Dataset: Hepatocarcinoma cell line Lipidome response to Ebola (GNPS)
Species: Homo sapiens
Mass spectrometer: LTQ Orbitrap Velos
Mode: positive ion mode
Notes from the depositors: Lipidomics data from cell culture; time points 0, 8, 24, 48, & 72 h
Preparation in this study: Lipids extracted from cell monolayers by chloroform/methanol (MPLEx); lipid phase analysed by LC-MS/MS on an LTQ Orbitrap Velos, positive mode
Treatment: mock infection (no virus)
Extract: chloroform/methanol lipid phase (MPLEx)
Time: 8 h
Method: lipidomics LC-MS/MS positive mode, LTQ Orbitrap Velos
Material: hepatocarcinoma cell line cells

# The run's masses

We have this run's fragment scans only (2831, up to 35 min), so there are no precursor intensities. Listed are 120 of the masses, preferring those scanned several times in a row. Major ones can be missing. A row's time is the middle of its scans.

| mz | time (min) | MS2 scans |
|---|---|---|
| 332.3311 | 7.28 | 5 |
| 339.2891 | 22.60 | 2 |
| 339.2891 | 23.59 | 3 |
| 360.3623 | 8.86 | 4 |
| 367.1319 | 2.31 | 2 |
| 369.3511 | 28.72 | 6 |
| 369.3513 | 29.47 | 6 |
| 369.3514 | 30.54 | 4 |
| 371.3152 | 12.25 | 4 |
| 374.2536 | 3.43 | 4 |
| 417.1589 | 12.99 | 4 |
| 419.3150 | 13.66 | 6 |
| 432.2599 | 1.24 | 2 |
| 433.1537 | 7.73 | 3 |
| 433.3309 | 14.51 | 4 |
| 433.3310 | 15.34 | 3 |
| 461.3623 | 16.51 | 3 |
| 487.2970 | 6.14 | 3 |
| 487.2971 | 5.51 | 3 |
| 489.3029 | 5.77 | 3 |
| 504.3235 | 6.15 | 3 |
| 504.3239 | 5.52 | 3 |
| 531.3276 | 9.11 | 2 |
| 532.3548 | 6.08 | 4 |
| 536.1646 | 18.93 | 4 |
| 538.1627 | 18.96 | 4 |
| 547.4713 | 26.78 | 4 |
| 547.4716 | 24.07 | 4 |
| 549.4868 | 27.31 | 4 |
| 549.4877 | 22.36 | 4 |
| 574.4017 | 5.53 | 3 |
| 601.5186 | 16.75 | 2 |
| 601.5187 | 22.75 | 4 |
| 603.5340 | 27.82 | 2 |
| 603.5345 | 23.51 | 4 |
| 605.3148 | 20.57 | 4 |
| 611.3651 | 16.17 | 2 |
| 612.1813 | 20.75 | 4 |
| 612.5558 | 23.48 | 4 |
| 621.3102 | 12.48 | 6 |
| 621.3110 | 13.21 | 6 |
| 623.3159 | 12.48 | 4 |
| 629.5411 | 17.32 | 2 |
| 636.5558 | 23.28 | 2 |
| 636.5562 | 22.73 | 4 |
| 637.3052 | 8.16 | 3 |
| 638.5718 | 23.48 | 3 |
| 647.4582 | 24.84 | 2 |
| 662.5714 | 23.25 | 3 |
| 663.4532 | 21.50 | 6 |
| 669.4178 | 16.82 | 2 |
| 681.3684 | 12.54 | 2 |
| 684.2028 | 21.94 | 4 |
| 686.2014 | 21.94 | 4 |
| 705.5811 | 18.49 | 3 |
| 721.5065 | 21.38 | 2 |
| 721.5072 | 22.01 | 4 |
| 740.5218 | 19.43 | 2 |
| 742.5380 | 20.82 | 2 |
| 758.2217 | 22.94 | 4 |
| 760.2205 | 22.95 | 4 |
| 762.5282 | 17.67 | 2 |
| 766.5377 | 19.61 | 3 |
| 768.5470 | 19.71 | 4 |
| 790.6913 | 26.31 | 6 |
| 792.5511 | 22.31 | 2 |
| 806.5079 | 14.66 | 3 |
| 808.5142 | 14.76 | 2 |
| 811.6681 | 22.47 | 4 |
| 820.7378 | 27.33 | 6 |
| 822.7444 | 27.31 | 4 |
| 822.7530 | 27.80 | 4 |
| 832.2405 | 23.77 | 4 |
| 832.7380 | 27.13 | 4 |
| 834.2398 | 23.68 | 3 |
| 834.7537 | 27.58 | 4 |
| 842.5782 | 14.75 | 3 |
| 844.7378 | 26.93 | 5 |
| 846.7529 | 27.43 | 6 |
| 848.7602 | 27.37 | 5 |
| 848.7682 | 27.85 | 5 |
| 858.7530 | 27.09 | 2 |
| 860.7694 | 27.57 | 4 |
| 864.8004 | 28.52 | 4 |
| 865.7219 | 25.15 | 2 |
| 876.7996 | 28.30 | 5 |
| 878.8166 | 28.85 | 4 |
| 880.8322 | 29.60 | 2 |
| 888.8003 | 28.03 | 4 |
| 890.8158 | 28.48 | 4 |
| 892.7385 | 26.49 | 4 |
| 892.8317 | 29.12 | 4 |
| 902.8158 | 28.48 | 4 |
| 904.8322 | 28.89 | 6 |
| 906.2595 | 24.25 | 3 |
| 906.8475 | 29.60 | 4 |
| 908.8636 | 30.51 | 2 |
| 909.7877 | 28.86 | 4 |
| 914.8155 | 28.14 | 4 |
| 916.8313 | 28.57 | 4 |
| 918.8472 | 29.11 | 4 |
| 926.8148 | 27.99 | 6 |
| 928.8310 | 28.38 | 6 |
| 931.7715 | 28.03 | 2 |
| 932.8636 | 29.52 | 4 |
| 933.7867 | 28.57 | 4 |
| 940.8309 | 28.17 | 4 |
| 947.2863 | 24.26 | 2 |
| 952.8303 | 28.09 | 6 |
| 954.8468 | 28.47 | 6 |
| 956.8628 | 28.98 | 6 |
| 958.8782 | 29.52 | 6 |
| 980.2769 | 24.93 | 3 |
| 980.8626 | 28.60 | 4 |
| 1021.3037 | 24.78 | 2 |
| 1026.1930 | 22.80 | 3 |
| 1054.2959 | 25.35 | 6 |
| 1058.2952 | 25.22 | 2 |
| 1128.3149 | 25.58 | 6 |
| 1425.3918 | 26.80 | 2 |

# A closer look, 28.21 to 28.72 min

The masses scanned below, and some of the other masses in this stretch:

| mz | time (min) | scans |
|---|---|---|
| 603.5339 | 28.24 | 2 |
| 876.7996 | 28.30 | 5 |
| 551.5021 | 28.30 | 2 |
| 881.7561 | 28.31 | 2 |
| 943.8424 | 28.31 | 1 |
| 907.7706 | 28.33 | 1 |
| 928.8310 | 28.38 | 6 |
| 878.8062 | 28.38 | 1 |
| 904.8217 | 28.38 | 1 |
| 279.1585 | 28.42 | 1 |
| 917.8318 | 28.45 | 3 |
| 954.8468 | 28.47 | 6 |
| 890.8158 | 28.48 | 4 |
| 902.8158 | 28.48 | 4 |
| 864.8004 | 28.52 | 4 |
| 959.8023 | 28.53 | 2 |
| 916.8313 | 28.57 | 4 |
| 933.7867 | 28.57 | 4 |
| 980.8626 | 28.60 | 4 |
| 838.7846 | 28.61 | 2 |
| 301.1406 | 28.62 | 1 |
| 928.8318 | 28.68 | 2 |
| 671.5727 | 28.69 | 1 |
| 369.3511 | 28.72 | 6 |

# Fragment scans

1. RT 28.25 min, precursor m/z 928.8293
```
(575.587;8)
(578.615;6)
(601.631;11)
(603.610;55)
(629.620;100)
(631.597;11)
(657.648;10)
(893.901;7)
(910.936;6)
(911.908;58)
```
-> The ion is C59H110NO6+.

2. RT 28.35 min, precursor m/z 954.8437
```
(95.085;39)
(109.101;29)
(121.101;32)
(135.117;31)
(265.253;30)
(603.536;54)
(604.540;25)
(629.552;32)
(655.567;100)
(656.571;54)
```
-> triacylglycerol; TG 58:5; C61H108O6; [M+NH4]+.
Fragment ions: 655.567 = C43H75O4+ | 629.552 = C41H73O4+ | 603.536 = C39H71O4+ | 265.253 = C18H33O+ | 135.117 = C10H15+ | 121.101 = C9H13+ | 109.101 = C8H13+ | 95.085 = C7H11+

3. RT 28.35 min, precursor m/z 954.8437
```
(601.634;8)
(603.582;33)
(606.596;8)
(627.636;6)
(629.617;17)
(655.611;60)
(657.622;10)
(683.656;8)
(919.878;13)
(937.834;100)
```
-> Ion formula probably C61H112NO6+. A better scan would help confirm this. Some main peaks are unassigned, so the spectrum may be mixed.

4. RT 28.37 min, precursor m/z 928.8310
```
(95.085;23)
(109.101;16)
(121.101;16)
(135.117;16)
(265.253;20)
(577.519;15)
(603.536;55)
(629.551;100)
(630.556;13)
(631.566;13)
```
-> [M+NH4]+ of TG 56:4, C59H106O6 (rule-based lipid annotation).
Fragment ions: 631.566 = C41H75O4+ | 629.551 = C41H73O4+ | 603.536 = C39H71O4+ | 577.519 = C37H69O4+ | 265.253 = C18H33O+ | 135.117 = C10H15+ | 121.101 = C9H13+ | 109.101 = C8H13+ | 95.085 = C7H11+

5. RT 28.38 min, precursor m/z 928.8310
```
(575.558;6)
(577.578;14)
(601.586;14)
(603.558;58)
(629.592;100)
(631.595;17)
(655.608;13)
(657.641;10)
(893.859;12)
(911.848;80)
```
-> Ion formula probably C59H110NO6+.

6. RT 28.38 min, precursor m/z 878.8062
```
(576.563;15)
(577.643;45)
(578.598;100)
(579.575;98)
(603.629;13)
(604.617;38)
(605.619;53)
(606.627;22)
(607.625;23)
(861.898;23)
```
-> Ion formula probably C55H106NO6+. What was isolated is the M+2 isotope of that ion.

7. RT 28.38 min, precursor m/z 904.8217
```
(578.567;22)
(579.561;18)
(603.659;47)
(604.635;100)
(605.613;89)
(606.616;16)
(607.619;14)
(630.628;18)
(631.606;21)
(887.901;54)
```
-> Ion formula probably C57H108NO6+. What was isolated is the M+2 isotope of that ion.

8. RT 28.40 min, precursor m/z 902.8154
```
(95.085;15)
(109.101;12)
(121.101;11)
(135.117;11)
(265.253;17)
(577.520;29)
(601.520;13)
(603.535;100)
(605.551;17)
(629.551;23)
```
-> [M+NH4]+ of TG 54:3, C57H104O6 (rule-based lipid annotation).
Fragment ions: 629.551 = C41H73O4+ | 605.551 = C39H73O4+ | 603.535 = C39H71O4+ | 601.520 = C39H69O4+ | 577.520 = C37H69O4+ | 265.253 = C18H33O+ | 135.117 = C10H15+ | 121.101 = C9H13+ | 109.101 = C8H13+ | 95.085 = C7H11+

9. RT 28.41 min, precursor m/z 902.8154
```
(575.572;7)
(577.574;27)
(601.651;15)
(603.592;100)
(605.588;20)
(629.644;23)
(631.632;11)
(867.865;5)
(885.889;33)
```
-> Ion formula probably C57H108NO6+.

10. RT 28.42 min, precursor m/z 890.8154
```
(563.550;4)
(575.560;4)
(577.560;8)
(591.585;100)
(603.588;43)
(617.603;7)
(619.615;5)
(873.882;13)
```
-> The ion is C56H108NO6+. A better scan would help confirm this.

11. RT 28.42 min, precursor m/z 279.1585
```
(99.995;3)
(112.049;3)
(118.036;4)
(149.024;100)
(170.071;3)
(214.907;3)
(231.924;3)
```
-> C16H23O4+; most likely C16H22O4 as [M+H]+. No structure assigned. Likely class: Benzene and substituted derivatives.
Fragment ions: 149.024 = C8H5O3+
Possible structures for C16H22O4 [M+H]+ (probability): 0.29 Diisobutyl phthalate, CC(C)COC(=O)c1ccccc1C(=O)OCC(C)C | 0.07 Dibutyl phthalate, CCCCOC(=O)c1ccccc1C(=O)OCCCC | 0.06 Octyl hydrogen phthalate, CCCCCCCCOC(=O)c1ccccc1C(=O)O | 0.58 not listed

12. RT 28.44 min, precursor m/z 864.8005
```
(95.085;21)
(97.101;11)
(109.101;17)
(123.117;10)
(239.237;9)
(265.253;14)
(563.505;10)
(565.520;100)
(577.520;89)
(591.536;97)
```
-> Lipid: TG 51:1 (C54H102O6, [M+NH4]+).
Fragment ions: 591.536 = C38H71O4+ | 577.520 = C37H69O4+ | 565.520 = C36H69O4+ | 563.505 = C36H67O4+ | 265.253 = C18H33O+ | 239.237 = C16H31O+ | 123.117 = C9H15+ | 109.101 = C8H13+ | 97.101 = C7H13+ | 95.085 = C7H11+

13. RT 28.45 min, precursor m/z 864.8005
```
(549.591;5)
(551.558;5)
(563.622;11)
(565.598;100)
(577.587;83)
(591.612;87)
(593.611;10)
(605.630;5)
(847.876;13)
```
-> Ion formula probably C54H106NO6+. A better scan would help confirm this.

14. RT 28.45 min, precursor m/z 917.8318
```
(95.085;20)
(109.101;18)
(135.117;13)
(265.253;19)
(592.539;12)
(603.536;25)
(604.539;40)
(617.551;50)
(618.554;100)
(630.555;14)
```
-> The ion is C58H110NO6+. What was isolated is the M+1 isotope of that ion.

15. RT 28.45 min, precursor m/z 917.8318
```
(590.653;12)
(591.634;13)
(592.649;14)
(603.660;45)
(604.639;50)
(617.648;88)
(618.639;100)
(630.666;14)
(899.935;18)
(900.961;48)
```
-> Ion formula probably C58H110NO6+. What was isolated is the M+1 isotope of that ion.

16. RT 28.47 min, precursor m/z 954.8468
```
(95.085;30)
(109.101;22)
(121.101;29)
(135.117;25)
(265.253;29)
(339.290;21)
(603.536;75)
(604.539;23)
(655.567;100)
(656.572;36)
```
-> triacylglycerol; TG 58:5; C61H108O6; [M+NH4]+.
Fragment ions: 655.567 = C43H75O4+ | 603.536 = C39H71O4+ | 339.290 = C21H39O3+ | 265.253 = C18H33O+ | 135.117 = C10H15+ | 121.101 = C9H13+ | 109.101 = C8H13+ | 95.085 = C7H11+

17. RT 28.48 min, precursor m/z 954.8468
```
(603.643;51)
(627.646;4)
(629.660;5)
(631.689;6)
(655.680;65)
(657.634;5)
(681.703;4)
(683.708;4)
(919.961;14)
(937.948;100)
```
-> The ion is C61H112NO6+. A better scan would help confirm this.

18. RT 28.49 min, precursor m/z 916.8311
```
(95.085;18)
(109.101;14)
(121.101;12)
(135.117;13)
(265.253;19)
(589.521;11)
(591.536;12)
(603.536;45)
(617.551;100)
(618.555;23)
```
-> [M+NH4]+ of TG 55:3, C58H106O6 (rule-based lipid annotation).
Fragment ions: 617.551 = C40H73O4+ | 603.536 = C39H71O4+ | 591.536 = C38H71O4+ | 589.521 = C38H69O4+ | 265.253 = C18H33O+ | 135.117 = C10H15+ | 121.101 = C9H13+ | 109.101 = C8H13+ | 95.085 = C7H11+

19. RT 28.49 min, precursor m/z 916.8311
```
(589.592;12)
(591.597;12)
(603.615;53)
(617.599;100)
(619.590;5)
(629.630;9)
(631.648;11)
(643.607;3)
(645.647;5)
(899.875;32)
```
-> Ion formula probably C58H110NO6+. A better scan would help confirm this.

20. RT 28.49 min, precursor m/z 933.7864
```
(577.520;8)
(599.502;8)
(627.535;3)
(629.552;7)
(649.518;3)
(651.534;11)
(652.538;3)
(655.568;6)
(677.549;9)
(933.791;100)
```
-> C59H106NaO6+; most likely C59H106O6 as [M+Na]+. No structure assigned.
Fragment ions: 933.791 = C59H106NaO6+ (precursor) | 677.549 = C43H74NaO4+ | 655.568 = C43H75O4+ | 649.518 = C41H70NaO4+ | 629.552 = C41H73O4+ | 577.520 = C37H69O4+

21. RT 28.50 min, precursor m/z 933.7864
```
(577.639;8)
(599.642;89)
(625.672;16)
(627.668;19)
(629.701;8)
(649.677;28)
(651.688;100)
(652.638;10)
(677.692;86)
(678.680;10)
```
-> Ion formula probably C59H106NaO6+. A better scan would help confirm this.

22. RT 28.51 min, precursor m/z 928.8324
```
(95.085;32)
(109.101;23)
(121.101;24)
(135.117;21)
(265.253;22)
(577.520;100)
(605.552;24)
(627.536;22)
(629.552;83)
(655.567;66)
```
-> triacylglycerol; TG 56:4; C59H106O6; [M+NH4]+.
Fragment ions: 655.567 = C43H75O4+ | 629.552 = C41H73O4+ | 627.536 = C41H71O4+ | 605.552 = C39H73O4+ | 577.520 = C37H69O4+ | 265.253 = C18H33O+ | 135.117 = C10H15+ | 121.101 = C9H13+ | 109.101 = C8H13+ | 95.085 = C7H11+

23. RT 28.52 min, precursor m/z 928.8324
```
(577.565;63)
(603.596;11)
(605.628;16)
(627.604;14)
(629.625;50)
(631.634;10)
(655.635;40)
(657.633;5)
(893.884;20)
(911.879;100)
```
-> Ion formula probably C59H110NO6+.

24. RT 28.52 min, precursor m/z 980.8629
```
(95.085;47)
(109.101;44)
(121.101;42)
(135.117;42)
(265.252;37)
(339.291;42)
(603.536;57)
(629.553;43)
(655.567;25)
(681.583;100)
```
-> Level 3: TG 60:6 | C63H110O6 | [M+NH4]+.
Fragment ions: 681.583 = C45H77O4+ | 655.567 = C43H75O4+ | 629.553 = C41H73O4+ | 603.536 = C39H71O4+ | 339.291 = C21H39O3+ | 265.252 = C18H33O+ | 135.117 = C10H15+ | 121.101 = C9H13+ | 109.101 = C8H13+ | 95.085 = C7H11+

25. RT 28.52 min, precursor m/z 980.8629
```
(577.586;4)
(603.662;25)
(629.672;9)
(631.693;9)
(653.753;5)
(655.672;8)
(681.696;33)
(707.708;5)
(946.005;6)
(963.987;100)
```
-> Ion formula probably C63H114NO6+. A better scan would help confirm this. Some main peaks are unassigned, so the spectrum may be mixed.

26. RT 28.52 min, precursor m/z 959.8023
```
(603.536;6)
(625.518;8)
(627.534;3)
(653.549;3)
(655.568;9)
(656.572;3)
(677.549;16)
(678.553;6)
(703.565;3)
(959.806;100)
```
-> Appears at about the same time as scan 2, and together they fit one molecule, C61H108O6, as [M+NH4]+ there and [M+Na]+ here. That would make the ion C61H108NaO6+.
Fragment ions: 959.806 = C61H108NaO6+ (precursor) | 703.565 = C45H76NaO4+ | 655.568 = C43H75O4+ | 603.536 = C39H71O4+

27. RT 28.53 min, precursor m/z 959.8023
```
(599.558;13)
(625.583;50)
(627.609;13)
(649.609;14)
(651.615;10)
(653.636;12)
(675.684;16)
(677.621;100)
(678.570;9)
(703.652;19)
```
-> Comes out with scan 2, and the two masses fit one molecule, C61H108O6, as [M+NH4]+ there and [M+Na]+ here. That would make the ion C61H108NaO6+.
Fragment ions: 677.621 = C45H82NaO2+ | 649.609 = C40H82NaO4+ | 627.609 = C43H79O2+ | 599.558 = C44H71+

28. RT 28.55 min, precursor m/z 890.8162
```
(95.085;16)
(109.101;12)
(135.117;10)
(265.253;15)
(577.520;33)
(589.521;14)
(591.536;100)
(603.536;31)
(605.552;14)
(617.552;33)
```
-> [M+NH4]+ of TG 53:2, C56H104O6 (rule-based lipid annotation).
Fragment ions: 617.552 = C40H73O4+ | 605.552 = C39H73O4+ | 603.536 = C39H71O4+ | 591.536 = C38H71O4+ | 589.521 = C38H69O4+ | 577.520 = C37H69O4+ | 265.253 = C18H33O+ | 135.117 = C10H15+ | 109.101 = C8H13+ | 95.085 = C7H11+

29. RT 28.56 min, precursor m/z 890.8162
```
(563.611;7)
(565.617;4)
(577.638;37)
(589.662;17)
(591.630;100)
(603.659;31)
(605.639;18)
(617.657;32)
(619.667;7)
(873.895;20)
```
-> The ion is C56H108NO6+. A better scan would help confirm this.

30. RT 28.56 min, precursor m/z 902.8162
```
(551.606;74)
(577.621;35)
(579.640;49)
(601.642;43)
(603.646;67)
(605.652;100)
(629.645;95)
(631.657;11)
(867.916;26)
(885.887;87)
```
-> The ion is C57H108NO6+.

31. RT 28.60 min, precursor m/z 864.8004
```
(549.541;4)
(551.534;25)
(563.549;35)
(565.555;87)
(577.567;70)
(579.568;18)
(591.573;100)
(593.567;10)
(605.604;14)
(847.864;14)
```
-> Ion formula probably C54H106NO6+.
Fragment ions: 591.573 = C39H75O3+ | 565.555 = C37H73O3+

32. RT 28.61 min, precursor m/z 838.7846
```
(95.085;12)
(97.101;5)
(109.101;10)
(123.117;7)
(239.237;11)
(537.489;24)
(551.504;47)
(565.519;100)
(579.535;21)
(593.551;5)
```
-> Lipid: TG 49:0 (C52H100O6, [M+NH4]+).
Fragment ions: 593.551 = C38H73O4+ | 579.535 = C37H71O4+ | 565.519 = C36H69O4+ | 551.504 = C35H67O4+ | 537.489 = C34H65O4+ | 239.237 = C16H31O+ | 123.117 = C9H15+ | 109.101 = C8H13+ | 97.101 = C7H13+ | 95.085 = C7H11+

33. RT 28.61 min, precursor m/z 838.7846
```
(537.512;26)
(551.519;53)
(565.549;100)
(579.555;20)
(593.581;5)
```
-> Ion formula probably C52H104NO6+. Some main peaks are unassigned, so the spectrum may be mixed.

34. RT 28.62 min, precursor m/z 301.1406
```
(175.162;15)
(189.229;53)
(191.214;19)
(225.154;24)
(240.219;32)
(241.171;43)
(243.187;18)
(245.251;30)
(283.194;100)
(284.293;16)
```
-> The ion is C16H22NaO4+. This ion alone may not settle the call. Some main peaks are unassigned, so the spectrum may be mixed.

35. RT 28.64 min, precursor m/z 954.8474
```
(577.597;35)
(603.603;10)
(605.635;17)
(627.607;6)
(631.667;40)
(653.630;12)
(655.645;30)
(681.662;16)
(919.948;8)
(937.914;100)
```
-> Ion formula probably C61H112NO6+.

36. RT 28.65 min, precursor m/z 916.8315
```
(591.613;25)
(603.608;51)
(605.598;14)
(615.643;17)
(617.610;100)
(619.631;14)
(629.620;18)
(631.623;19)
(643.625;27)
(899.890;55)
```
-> Ion formula probably C58H110NO6+. Likely class: Glycerolipids.
Fragment ions: 643.625 = C40H83O5+ | 615.643 = C43H83O+ | 603.608 = C41H79O2+

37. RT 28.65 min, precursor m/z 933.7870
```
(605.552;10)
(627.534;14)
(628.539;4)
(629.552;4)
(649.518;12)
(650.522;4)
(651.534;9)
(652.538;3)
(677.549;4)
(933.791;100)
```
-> Ion formula probably C59H106NaO6+.
Fragment ions: 933.791 = C59H106NaO6+ (precursor) | 677.549 = C43H74NaO4+ | 649.518 = C41H70NaO4+ | 629.552 = C41H73O4+ | 605.552 = C39H73O4+

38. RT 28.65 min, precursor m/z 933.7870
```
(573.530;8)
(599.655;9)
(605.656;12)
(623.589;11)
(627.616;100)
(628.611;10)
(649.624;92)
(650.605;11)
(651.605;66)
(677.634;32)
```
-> Ion formula probably C59H106NaO6+. A better scan would help confirm this.

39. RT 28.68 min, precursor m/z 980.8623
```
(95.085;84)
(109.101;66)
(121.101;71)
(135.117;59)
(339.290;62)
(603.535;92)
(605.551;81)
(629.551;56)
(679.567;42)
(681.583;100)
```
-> The ion is C63H114NO6+. Likely class: Glycerolipids.
Fragment ions: 681.583 = C45H77O4+ | 679.567 = C45H75O4+ | 629.551 = C41H73O4+ | 605.551 = C39H73O4+ | 603.535 = C39H71O4+ | 339.290 = C21H39O3+ | 135.117 = C10H15+ | 121.101 = C9H13+ | 109.101 = C8H13+ | 95.085 = C7H11+

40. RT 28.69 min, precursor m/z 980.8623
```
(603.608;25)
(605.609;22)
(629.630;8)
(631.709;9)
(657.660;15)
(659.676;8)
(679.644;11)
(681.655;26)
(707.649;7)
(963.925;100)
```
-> Ion formula probably C63H114NO6+. Some main peaks are unassigned, so the spectrum may be mixed.

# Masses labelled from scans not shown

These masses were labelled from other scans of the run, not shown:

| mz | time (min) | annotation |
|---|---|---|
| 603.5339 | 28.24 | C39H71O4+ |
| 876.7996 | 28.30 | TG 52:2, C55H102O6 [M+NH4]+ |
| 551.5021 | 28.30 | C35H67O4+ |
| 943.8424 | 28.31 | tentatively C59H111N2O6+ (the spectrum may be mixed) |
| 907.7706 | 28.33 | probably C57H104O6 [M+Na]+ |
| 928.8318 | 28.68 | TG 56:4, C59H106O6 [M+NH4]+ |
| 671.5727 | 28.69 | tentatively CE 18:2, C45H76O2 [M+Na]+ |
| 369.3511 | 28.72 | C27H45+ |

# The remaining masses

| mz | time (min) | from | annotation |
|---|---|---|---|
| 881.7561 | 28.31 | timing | probably [M+Na]+ of the molecule that gives 876.7996 (TG 52:2) |
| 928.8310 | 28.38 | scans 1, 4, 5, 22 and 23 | TG 56:4, C59H106O6 [M+NH4]+ |
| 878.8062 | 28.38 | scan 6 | perhaps an isotope peak of C55H106NO6+ |
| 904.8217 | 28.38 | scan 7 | perhaps an isotope peak of C57H108NO6+ |
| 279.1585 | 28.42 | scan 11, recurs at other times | probably C16H22O4 [M+H]+ (perhaps background, or a peak's tail) |
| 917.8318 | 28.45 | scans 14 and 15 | perhaps an isotope peak of C58H110NO6+ |
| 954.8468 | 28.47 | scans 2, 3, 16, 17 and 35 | TG 58:5, C61H108O6 [M+NH4]+ |
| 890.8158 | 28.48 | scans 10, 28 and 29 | TG 53:2, C56H104O6 [M+NH4]+ |
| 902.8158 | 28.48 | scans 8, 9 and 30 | TG 54:3, C57H104O6 [M+NH4]+ |
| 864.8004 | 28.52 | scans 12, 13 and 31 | TG 51:1, C54H102O6 [M+NH4]+ |
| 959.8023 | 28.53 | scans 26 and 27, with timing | probably [M+Na]+ of the molecule that gives 954.8468 (TG 58:5) |
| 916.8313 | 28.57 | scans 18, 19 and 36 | TG 55:3, C58H106O6 [M+NH4]+ |
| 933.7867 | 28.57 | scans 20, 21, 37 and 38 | probably C59H106O6 [M+Na]+ |
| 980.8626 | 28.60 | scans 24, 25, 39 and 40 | TG 60:6, C63H110O6 [M+NH4]+ |
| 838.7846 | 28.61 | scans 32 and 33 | TG 49:0, C52H100O6 [M+NH4]+ |
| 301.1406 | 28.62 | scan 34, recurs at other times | probably C16H22NaO4+ (the spectrum may be mixed) (perhaps background, or a peak's tail) |

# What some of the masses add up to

- At 28.30 min, 2 masses probably come from one molecule, TG 52:2 (C55H102O6): 876.7996 [M+NH4]+ and 881.7561 [M+Na]+.
- At 28.47 min, 2 masses probably come from one molecule, TG 58:5 (C61H108O6): 954.8468 [M+NH4]+ and 959.8023 [M+Na]+.